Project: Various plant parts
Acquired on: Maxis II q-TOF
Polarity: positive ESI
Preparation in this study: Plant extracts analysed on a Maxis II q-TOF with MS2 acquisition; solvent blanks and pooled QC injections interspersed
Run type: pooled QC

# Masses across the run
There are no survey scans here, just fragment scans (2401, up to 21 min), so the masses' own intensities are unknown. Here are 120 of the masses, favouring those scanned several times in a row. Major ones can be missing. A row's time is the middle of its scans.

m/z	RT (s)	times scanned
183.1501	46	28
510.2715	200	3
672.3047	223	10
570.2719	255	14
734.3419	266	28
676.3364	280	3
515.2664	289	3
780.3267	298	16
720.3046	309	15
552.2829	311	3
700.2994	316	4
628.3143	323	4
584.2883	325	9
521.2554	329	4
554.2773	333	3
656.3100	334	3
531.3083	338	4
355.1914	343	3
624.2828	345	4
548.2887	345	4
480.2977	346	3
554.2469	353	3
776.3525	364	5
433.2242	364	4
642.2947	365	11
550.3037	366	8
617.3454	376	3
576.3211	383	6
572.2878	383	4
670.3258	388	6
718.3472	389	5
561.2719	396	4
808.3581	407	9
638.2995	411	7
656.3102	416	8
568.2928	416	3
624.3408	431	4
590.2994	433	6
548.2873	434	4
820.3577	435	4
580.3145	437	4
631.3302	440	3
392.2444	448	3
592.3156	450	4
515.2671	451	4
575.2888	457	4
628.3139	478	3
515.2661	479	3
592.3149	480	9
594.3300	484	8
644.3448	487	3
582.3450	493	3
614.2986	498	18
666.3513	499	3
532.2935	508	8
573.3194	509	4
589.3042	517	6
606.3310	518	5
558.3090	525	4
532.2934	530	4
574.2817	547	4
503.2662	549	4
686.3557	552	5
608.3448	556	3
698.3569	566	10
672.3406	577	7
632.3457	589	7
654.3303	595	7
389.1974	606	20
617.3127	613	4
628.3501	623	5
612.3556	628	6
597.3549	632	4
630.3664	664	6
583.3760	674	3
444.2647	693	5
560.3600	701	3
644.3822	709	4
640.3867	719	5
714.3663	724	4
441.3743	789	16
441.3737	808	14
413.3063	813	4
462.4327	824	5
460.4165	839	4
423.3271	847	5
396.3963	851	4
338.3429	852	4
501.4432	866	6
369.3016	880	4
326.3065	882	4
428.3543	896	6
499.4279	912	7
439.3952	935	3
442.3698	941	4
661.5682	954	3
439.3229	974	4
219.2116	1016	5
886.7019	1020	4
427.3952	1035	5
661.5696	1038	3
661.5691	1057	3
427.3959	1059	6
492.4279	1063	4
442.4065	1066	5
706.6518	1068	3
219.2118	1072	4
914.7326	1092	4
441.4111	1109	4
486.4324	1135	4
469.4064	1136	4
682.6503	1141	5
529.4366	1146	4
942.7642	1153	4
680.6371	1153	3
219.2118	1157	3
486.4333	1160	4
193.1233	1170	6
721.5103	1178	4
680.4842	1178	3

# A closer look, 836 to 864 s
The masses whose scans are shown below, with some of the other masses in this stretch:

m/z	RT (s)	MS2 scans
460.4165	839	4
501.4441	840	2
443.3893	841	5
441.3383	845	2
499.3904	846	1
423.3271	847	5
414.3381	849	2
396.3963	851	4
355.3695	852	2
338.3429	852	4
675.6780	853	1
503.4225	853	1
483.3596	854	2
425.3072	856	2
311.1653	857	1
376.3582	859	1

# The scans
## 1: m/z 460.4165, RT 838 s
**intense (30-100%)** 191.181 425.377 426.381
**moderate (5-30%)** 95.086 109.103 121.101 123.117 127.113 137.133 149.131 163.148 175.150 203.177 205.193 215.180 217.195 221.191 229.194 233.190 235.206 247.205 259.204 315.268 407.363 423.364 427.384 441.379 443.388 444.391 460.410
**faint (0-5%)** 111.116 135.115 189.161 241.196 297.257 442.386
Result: Ion formula C30H54NO2+; adduct and structure open. Confidence 1.00.
Peak formulas, by exact mass: 95.086: C7H11+ | 109.103: C8H13+ | 111.116: C8H15+ | 121.101: C9H13+ | 123.117: C9H15+ | 127.113: C8H15O+ | 135.115: C10H15+ | 137.133: C10H17+ | 149.131: C11H17+ | 163.148: C12H19+ | 189.161: C14H21+ | 191.181: C14H23+ | 203.177: C15H23+ | 205.193: C15H25+ | 215.180: C16H23+ | 217.195: C16H25+ | 221.191: C15H25O+ | 229.194: C17H25+ | 233.190: C16H25O+ | 235.206: C16H27O+ | 241.196: C18H25+ | 247.205: C17H27O+ | 259.204: C18H27O+ | 315.268: C22H35O+ | 407.363: C30H47+ (2 H2O + NH3 lost) | 425.377: C30H49O+ (H2O + NH3 lost) | 443.388: C30H51O2+ (NH3 lost) | 460.410: C30H54NO2+ (precursor)

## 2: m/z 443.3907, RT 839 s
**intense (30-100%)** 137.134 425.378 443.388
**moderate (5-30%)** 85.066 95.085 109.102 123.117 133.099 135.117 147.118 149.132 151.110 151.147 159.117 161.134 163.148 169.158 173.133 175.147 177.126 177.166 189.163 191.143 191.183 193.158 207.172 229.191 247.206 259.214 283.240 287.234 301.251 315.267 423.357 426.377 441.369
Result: Ion formula C30H51O2+; adduct and structure open. This scan alone may not settle the call. Confidence 0.98.
Peak formulas, by exact mass: 85.066: C5H9O+ | 95.085: C7H11+ | 109.102: C8H13+ | 123.117: C9H15+ | 133.099: C10H13+ | 135.117: C10H15+ | 137.134: C10H17+ | 147.118: C11H15+ | 149.132: C11H17+ | 151.110: C10H15O+ | 151.147: C11H19+ | 159.117: C12H15+ | 161.134: C12H17+ | 163.148: C12H19+ | 169.158: C11H21O+ | 173.133: C13H17+ | 175.147: C13H19+ | 177.126: C12H17O+ | 189.163: C14H21+ | 191.143: C13H19O+ | 193.158: C13H21O+ | 207.172: C14H23O+ | 247.206: C17H27O+ | 283.240: C21H31+ | 287.234: C20H31O+ | 301.251: C21H33O+ | 315.267: C22H35O+ | 425.378: C30H49O+ (H2O lost) | 443.388: C30H51O2+ (precursor)

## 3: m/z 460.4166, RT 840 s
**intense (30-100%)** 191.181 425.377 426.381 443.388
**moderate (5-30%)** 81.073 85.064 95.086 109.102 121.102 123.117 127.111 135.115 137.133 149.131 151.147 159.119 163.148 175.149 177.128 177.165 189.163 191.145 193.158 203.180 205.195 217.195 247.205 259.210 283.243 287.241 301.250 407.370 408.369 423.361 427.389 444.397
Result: C30H54NO2+; most likely C30H50O2 as [M+NH4]+. No structure assigned. Confidence 0.95.
Peak formulas, by exact mass: 85.064: C5H9O+ | 95.086: C7H11+ | 109.102: C8H13+ | 121.102: C9H13+ | 123.117: C9H15+ | 127.111: C8H15O+ | 135.115: C10H15+ | 137.133: C10H17+ | 149.131: C11H17+ | 151.147: C11H19+ | 163.148: C12H19+ | 175.149: C13H19+ | 177.128: C12H17O+ | 177.165: C13H21+ | 189.163: C14H21+ | 191.181: C14H23+ | 193.158: C13H21O+ | 203.180: C15H23+ | 205.195: C15H25+ | 217.195: C16H25+ | 247.205: C17H27O+ | 301.250: C21H33O+ | 407.370: C30H47+ (2 H2O + NH3 lost) | 425.377: C30H49O+ (H2O + NH3 lost) | 443.388: C30H51O2+ (NH3 lost)

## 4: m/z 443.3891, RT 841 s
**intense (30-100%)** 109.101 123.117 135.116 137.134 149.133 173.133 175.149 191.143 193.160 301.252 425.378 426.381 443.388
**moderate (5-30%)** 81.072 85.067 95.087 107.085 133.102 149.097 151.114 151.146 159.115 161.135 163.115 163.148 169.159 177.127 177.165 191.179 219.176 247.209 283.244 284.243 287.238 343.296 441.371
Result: Elutes with scan 3, and the two masses fit one molecule, C30H50O2, as [M+NH4]+ there and [M+H]+ here. So this ion is probably C30H51O2+.
Peak formulas, by exact mass: 95.087: C7H11+ | 107.085: C8H11+ | 109.101: C8H13+ | 123.117: C9H15+ | 133.102: C10H13+ | 135.116: C10H15+ | 137.134: C10H17+ | 149.097: C10H13O+ | 149.133: C11H17+ | 151.146: C11H19+ | 159.115: C12H15+ | 163.148: C12H19+ | 169.159: C11H21O+ | 173.133: C13H17+ | 175.149: C13H19+ | 177.127: C12H17O+ | 177.165: C13H21+ | 191.143: C13H19O+ | 191.179: C14H23+ | 193.160: C13H21O+ | 219.176: C15H23O+ | 283.244: C21H31+ | 287.238: C20H31O+ | 301.252: C21H33O+ | 343.296: C24H39O+ | 425.378: C30H49O+ (H2O lost) | 443.388: C30H51O2+ (precursor)

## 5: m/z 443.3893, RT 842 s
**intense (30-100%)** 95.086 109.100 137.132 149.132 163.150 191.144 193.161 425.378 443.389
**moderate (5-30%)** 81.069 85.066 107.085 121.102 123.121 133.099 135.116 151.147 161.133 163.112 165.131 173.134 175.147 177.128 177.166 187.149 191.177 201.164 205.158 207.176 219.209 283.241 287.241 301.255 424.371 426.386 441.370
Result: Elutes with scan 3, and the two masses fit one molecule, C30H50O2, as [M+NH4]+ there and [M+H]+ here. That would make the ion C30H51O2+.
Peak formulas, by exact mass: 81.069: C6H9+ | 85.066: C5H9O+ | 95.086: C7H11+ | 107.085: C8H11+ | 109.100: C8H13+ | 121.102: C9H13+ | 133.099: C10H13+ | 135.116: C10H15+ | 137.132: C10H17+ | 149.132: C11H17+ | 151.147: C11H19+ | 161.133: C12H17+ | 163.112: C11H15O+ | 163.150: C12H19+ | 173.134: C13H17+ | 175.147: C13H19+ | 177.128: C12H17O+ | 187.149: C14H19+ | 191.144: C13H19O+ | 191.177: C14H23+ | 193.161: C13H21O+ | 201.164: C15H21+ | 205.158: C14H21O+ | 207.176: C14H23O+ | 219.209: C16H27+ | 283.241: C21H31+ | 301.255: C21H33O+ | 425.378: C30H49O+ (H2O lost) | 443.389: C30H51O2+ (precursor)

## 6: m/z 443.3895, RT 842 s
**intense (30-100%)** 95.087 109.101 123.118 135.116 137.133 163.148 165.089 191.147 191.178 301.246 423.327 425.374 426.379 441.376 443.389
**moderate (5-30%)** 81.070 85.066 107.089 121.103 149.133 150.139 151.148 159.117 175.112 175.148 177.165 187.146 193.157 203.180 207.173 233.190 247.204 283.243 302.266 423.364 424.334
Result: Comes out with scan 3, and the two masses fit one molecule, C30H50O2, as [M+NH4]+ there and [M+H]+ here. The ion is then C30H51O2+.
Possible structures for C30H50O2 [M+H]+ (probability): Betulin, C=C(C)C1CCC2(CO)CCC3(C)C(CCC4C5(C)CCC(O)C(C)(C)C5CCC43C)C12 (0.06) | Sophoradiol, CC1(C)CC(O)C2(C)CCC3(C)C(=CCC4C5(C)CCC(O)C(C)(C)C5CCC43C)C2C1 (0.04) | other (0.90)
Peak formulas, by exact mass: 81.070: C6H9+ | 85.066: C5H9O+ | 95.087: C7H11+ | 109.101: C8H13+ | 123.118: C9H15+ | 135.116: C10H15+ | 137.133: C10H17+ | 149.133: C11H17+ | 151.148: C11H19+ | 159.117: C12H15+ | 163.148: C12H19+ | 165.089: C10H13O2+ | 175.112: C12H15O+ | 175.148: C13H19+ | 177.165: C13H21+ | 187.146: C14H19+ | 191.178: C14H23+ | 193.157: C13H21O+ | 203.180: C15H23+ | 207.173: C14H23O+ | 233.190: C16H25O+ | 247.204: C17H27O+ | 283.243: C21H31+ | 425.374: C30H49O+ (H2O lost) | 443.389: C30H51O2+ (precursor)

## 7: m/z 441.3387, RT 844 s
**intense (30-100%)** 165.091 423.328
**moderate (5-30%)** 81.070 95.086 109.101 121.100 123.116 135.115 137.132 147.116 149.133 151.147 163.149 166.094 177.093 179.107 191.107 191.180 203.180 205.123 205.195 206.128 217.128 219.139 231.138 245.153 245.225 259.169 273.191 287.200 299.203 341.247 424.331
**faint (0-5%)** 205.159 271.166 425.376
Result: C29H45O3+; most likely C29H44O3 as [M+H]+. No structure assigned. Confidence 0.77. Class: Prenol lipids.
Possible structures for C29H44O3 [M+H]+ (probability): Vatiquinone, CC(C)=CCCC(C)=CCCC(C)=CCCC(C)(O)CCC1=C(C)C(=O)C(C)=C(C)C1=O (0.18) | 13'-hydroxy-alpha-tocotrienol, CC(=CCCC(C)=CCCC(C)=CCCC1(C)CCc2c(C)c(O)c(C)c(C)c2O1)CO (0.06) | other (0.76)
Peak formulas, by exact mass: 81.070: C6H9+ | 95.086: C7H11+ | 109.101: C8H13+ | 121.100: C9H13+ | 123.116: C9H15+ | 135.115: C10H15+ | 137.132: C10H17+ | 147.116: C11H15+ | 149.133: C11H17+ | 151.147: C11H19+ | 163.149: C12H19+ | 165.091: C10H13O2+ | 179.107: C11H15O2+ | 191.107: C12H15O2+ | 191.180: C14H23+ | 203.180: C15H23+ | 205.123: C13H17O2+ | 205.159: C14H21O+ | 205.195: C15H25+ | 219.139: C14H19O2+ | 231.138: C15H19O2+ | 245.153: C16H21O2+ | 245.225: C18H29+ | 259.169: C17H23O2+ | 271.166: C18H23O2+ | 287.200: C19H27O2+ | 299.203: C20H27O2+ | 341.247: C23H33O2+ | 423.328: C29H43O2+ (H2O lost)

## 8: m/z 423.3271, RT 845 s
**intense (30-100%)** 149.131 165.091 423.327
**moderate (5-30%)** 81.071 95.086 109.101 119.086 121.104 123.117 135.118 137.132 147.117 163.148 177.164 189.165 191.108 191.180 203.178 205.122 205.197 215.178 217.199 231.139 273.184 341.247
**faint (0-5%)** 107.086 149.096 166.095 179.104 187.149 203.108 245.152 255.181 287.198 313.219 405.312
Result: Appears at about the same time as scan 7, and together they fit one molecule, C29H44O3, as [M+H]+ there and [M+H-H2O]+ here. So this ion is probably C29H43O2+.
Possible structures (probability): Vatiquinone, CC(C)=CCCC(C)=CCCC(C)=CCCC(C)(O)CCC1=C(C)C(=O)C(C)=C(C)C1=O as [M+H-H2O]+ (0.20) | CC(C)=CCCC(C)=CC=CC(C)=CCCC1(C)CCc2c(C)c(O)c(C)c(C)c2O1 as [M+H]+ (0.13) | other (0.67)
Peak formulas, by exact mass: 81.071: C6H9+ | 95.086: C7H11+ | 107.086: C8H11+ | 109.101: C8H13+ | 119.086: C9H11+ | 123.117: C9H15+ | 135.118: C10H15+ | 137.132: C10H17+ | 147.117: C11H15+ | 149.096: C10H13O+ | 149.131: C11H17+ | 163.148: C12H19+ | 165.091: C10H13O2+ | 177.164: C13H21+ | 187.149: C14H19+ | 189.165: C14H21+ | 191.108: C12H15O2+ | 191.180: C14H23+ | 203.178: C15H23+ | 205.122: C13H17O2+ | 205.197: C15H25+ | 215.178: C16H23+ | 231.139: C15H19O2+ | 245.152: C16H21O2+ | 273.184: C18H25O2+ | 287.198: C19H27O2+ | 341.247: C23H33O2+ (C6H10 lost) | 405.312: C29H41O+ (H2O lost) | 423.327: C29H43O2+ (precursor)

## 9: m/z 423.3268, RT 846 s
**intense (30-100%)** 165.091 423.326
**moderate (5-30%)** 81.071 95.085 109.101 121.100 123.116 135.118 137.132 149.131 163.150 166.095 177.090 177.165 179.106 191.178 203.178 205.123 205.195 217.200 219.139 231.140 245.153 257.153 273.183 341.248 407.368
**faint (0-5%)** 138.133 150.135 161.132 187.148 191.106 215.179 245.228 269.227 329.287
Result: Comes out with scan 7, and the two masses fit one molecule, C29H44O3, as [M+H]+ there and [M+H-H2O]+ here. The ion is then C29H43O2+.
Peak formulas, by exact mass: 81.071: C6H9+ | 95.085: C7H11+ | 109.101: C8H13+ | 121.100: C9H13+ | 123.116: C9H15+ | 137.132: C10H17+ | 149.131: C11H17+ | 161.132: C12H17+ | 165.091: C10H13O2+ | 177.090: C11H13O2+ | 177.165: C13H21+ | 179.106: C11H15O2+ | 187.148: C14H19+ | 191.106: C12H15O2+ | 191.178: C14H23+ | 203.178: C15H23+ | 205.123: C13H17O2+ | 205.195: C15H25+ | 215.179: C16H23+ | 219.139: C14H19O2+ | 231.140: C15H19O2+ | 245.153: C16H21O2+ | 245.228: C18H29+ | 257.153: C17H21O2+ | 269.227: C20H29+ | 273.183: C18H25O2+ | 329.287: C23H37O+ (C6H6O lost) | 341.248: C23H33O2+ (C6H10 lost) | 423.326: C29H43O2+ (precursor)

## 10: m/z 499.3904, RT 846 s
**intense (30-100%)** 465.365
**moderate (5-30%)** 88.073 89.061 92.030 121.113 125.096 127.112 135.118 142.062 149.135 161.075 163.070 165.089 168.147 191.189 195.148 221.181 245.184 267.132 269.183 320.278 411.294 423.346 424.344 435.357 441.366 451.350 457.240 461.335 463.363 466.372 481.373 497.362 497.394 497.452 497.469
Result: Small ions: 135.118 C10H15+, 89.061 C4H9O2+.

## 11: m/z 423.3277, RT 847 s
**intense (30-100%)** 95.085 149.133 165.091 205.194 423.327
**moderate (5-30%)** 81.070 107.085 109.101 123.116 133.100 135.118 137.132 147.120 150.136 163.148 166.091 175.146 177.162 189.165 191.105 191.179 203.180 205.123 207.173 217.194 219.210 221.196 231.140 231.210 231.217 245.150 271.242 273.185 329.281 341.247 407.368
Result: Elutes with scan 7, and together they fit one molecule, C29H44O3, as [M+H]+ there and [M+H-H2O]+ here. That would make the ion C29H43O2+.
Peak formulas, by exact mass: 81.070: C6H9+ | 95.085: C7H11+ | 107.085: C8H11+ | 109.101: C8H13+ | 123.116: C9H15+ | 133.100: C10H13+ | 135.118: C10H15+ | 137.132: C10H17+ | 149.133: C11H17+ | 163.148: C12H19+ | 165.091: C10H13O2+ | 175.146: C13H19+ | 177.162: C13H21+ | 189.165: C14H21+ | 191.105: C12H15O2+ | 191.179: C14H23+ | 203.180: C15H23+ | 205.123: C13H17O2+ | 205.194: C15H25+ | 207.173: C14H23O+ | 217.194: C16H25+ | 219.210: C16H27+ | 231.140: C15H19O2+ | 231.210: C17H27+ | 271.242: C20H31+ | 273.185: C18H25O2+ | 329.281: C23H37O+ (C6H6O lost) | 341.247: C23H33O2+ (C6H10 lost) | 423.327: C29H43O2+ (precursor)

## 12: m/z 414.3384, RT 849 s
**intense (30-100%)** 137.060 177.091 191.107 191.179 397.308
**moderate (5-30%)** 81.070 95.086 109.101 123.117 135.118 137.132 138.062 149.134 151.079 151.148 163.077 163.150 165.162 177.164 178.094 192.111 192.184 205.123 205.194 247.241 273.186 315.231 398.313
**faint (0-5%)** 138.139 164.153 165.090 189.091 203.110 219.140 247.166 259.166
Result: Tentatively delta-Tocotrienol, CC(C)=CCCC(C)=CCCC(C)=CCCC1(C)CCc2cc(O)cc(C)c2O1 or a related isomer (C27H40O2, [M+NH4]+). Confidence 0.69. Class: Prenol lipids.
Possible structures for C27H40O2 [M+NH4]+ (probability): delta-Tocotrienol, CC(C)=CCCC(C)=CCCC(C)=CCCC1(C)CCc2cc(O)cc(C)c2O1 (0.13) | CC(C)=CCCC(C)=CCCC(C)=CCCC1(C)CCc2cc(O)c(C)cc2O1 (0.05) | CC(C)=CCCC(C)=CCCC(C)=CCCC1(C)CCc2c(ccc(O)c2C)O1 (0.04) | CC(C)=CCCC(C)=CCCC(C)=CCCC1(C)CCc2c(C)ccc(O)c2O1 (0.03) | other (0.75)
Peak formulas, by exact mass: 81.070: C6H9+ | 95.086: C7H11+ | 109.101: C8H13+ | 123.117: C9H15+ | 135.118: C10H15+ | 137.060: C8H9O2+ | 137.132: C10H17+ | 151.148: C11H19+ | 163.077: C10H11O2+ | 163.150: C12H19+ | 165.090: C10H13O2+ | 165.162: C12H21+ | 177.091: C11H13O2+ | 177.164: C13H21+ | 191.107: C12H15O2+ | 191.179: C14H23+ | 205.123: C13H17O2+ | 205.194: C15H25+ | 219.140: C14H19O2+ | 247.241: C18H31+ | 259.166: C17H23O2+ | 273.186: C18H25O2+ | 315.231: C21H31O2+ (C6H13N lost) | 397.308: C27H41O2+ (NH3 lost)

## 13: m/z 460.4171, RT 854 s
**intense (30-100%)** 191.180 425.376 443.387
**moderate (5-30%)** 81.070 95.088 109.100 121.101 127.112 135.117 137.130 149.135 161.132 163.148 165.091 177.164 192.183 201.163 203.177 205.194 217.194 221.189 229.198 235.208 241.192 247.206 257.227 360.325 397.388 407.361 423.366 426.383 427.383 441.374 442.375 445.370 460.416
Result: C30H54NO2+; most likely C30H50O2 as [M+NH4]+. No structure assigned. Confidence 0.96.
Peak formulas, by exact mass: 81.070: C6H9+ | 109.100: C8H13+ | 121.101: C9H13+ | 127.112: C8H15O+ | 135.117: C10H15+ | 161.132: C12H17+ | 163.148: C12H19+ | 165.091: C10H13O2+ | 177.164: C13H21+ | 191.180: C14H23+ | 201.163: C15H21+ | 203.177: C15H23+ | 205.194: C15H25+ | 217.194: C16H25+ | 221.189: C15H25O+ | 235.208: C16H27O+ | 241.192: C18H25+ | 247.206: C17H27O+ | 257.227: C19H29+ | 360.325: C24H42NO+ | 425.376: C30H49O+ (H2O + NH3 lost) | 443.387: C30H51O2+ (NH3 lost) | 460.416: C30H54NO2+ (precursor)

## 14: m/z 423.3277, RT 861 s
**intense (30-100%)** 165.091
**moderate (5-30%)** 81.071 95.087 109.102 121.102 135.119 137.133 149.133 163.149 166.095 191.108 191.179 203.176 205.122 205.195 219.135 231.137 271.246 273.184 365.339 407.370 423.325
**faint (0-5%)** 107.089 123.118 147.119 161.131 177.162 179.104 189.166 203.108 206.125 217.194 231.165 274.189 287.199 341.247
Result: This mass peaks at the same time as that of scan 7, and together they fit one molecule, C29H44O3, as [M+H]+ there and [M+H-H2O]+ here. So this ion is probably C29H43O2+.
Peak formulas, by exact mass: 81.071: C6H9+ | 95.087: C7H11+ | 109.102: C8H13+ | 121.102: C9H13+ | 123.118: C9H15+ | 137.133: C10H17+ | 149.133: C11H17+ | 163.149: C12H19+ | 165.091: C10H13O2+ | 191.108: C12H15O2+ | 191.179: C14H23+ | 203.108: C13H15O2+ | 205.122: C13H17O2+ | 205.195: C15H25+ | 217.194: C16H25+ | 219.135: C14H19O2+ | 231.137: C15H19O2+ | 273.184: C18H25O2+ | 341.247: C23H33O2+ (C6H10 lost) | 423.325: C29H43O2+ (precursor)

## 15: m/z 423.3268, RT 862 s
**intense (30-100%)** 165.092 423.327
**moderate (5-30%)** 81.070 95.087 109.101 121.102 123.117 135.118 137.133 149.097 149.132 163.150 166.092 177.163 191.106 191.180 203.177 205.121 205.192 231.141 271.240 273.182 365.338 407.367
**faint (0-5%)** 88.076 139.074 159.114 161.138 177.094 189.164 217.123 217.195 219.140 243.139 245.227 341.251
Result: This mass peaks at the same time as that of scan 7, and the two masses fit one molecule, C29H44O3, as [M+H]+ there and [M+H-H2O]+ here. So this ion is probably C29H43O2+.
Possible structures (probability): Vatiquinone, CC(C)=CCCC(C)=CCCC(C)=CCCC(C)(O)CCC1=C(C)C(=O)C(C)=C(C)C1=O as [M+H-H2O]+ (0.25) | CC(C)=CCCC(C)=CC=CC(C)=CCCC1(C)CCc2c(C)c(O)c(C)c(C)c2O1 as [M+H]+ (0.17) | other (0.58)
Peak formulas, by exact mass: 81.070: C6H9+ | 95.087: C7H11+ | 109.101: C8H13+ | 121.102: C9H13+ | 123.117: C9H15+ | 135.118: C10H15+ | 137.133: C10H17+ | 149.097: C10H13O+ | 149.132: C11H17+ | 163.150: C12H19+ | 165.092: C10H13O2+ | 177.163: C13H21+ | 189.164: C14H21+ | 191.106: C12H15O2+ | 191.180: C14H23+ | 203.177: C15H23+ | 205.121: C13H17O2+ | 217.123: C14H17O2+ | 245.227: C18H29+ | 271.240: C20H31+ | 273.182: C18H25O2+ | 423.327: C29H43O2+ (precursor)

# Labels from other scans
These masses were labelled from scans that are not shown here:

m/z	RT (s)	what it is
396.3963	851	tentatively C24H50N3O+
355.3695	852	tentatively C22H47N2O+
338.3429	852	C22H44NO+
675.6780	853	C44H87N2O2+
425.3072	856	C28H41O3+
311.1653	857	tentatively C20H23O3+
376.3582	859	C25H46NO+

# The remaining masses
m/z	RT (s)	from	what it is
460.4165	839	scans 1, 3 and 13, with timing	probably [M+NH4]+ of the molecule that gives 443.3893 (C30H50O2)
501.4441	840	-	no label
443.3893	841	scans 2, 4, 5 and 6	probably C30H50O2 [M+H]+
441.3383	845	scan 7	probably C29H44O3 [M+H]+
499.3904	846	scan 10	no label
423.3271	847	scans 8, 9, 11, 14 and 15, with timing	probably [M+H-H2O]+ of the molecule that gives 441.3383 (C29H44O3)
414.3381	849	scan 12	tentatively delta-Tocotrienol or an isomer, C27H40O2 [M+NH4]+
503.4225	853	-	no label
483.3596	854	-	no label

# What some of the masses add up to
- At 841 s, 2 masses probably come from one molecule, C30H50O2: 443.3893 [M+H]+ and 460.4165 [M+NH4]+.
- At 845 s, 2 masses probably come from one molecule, C29H44O3: 441.3383 [M+H]+ and 423.3271 [M+H-H2O]+.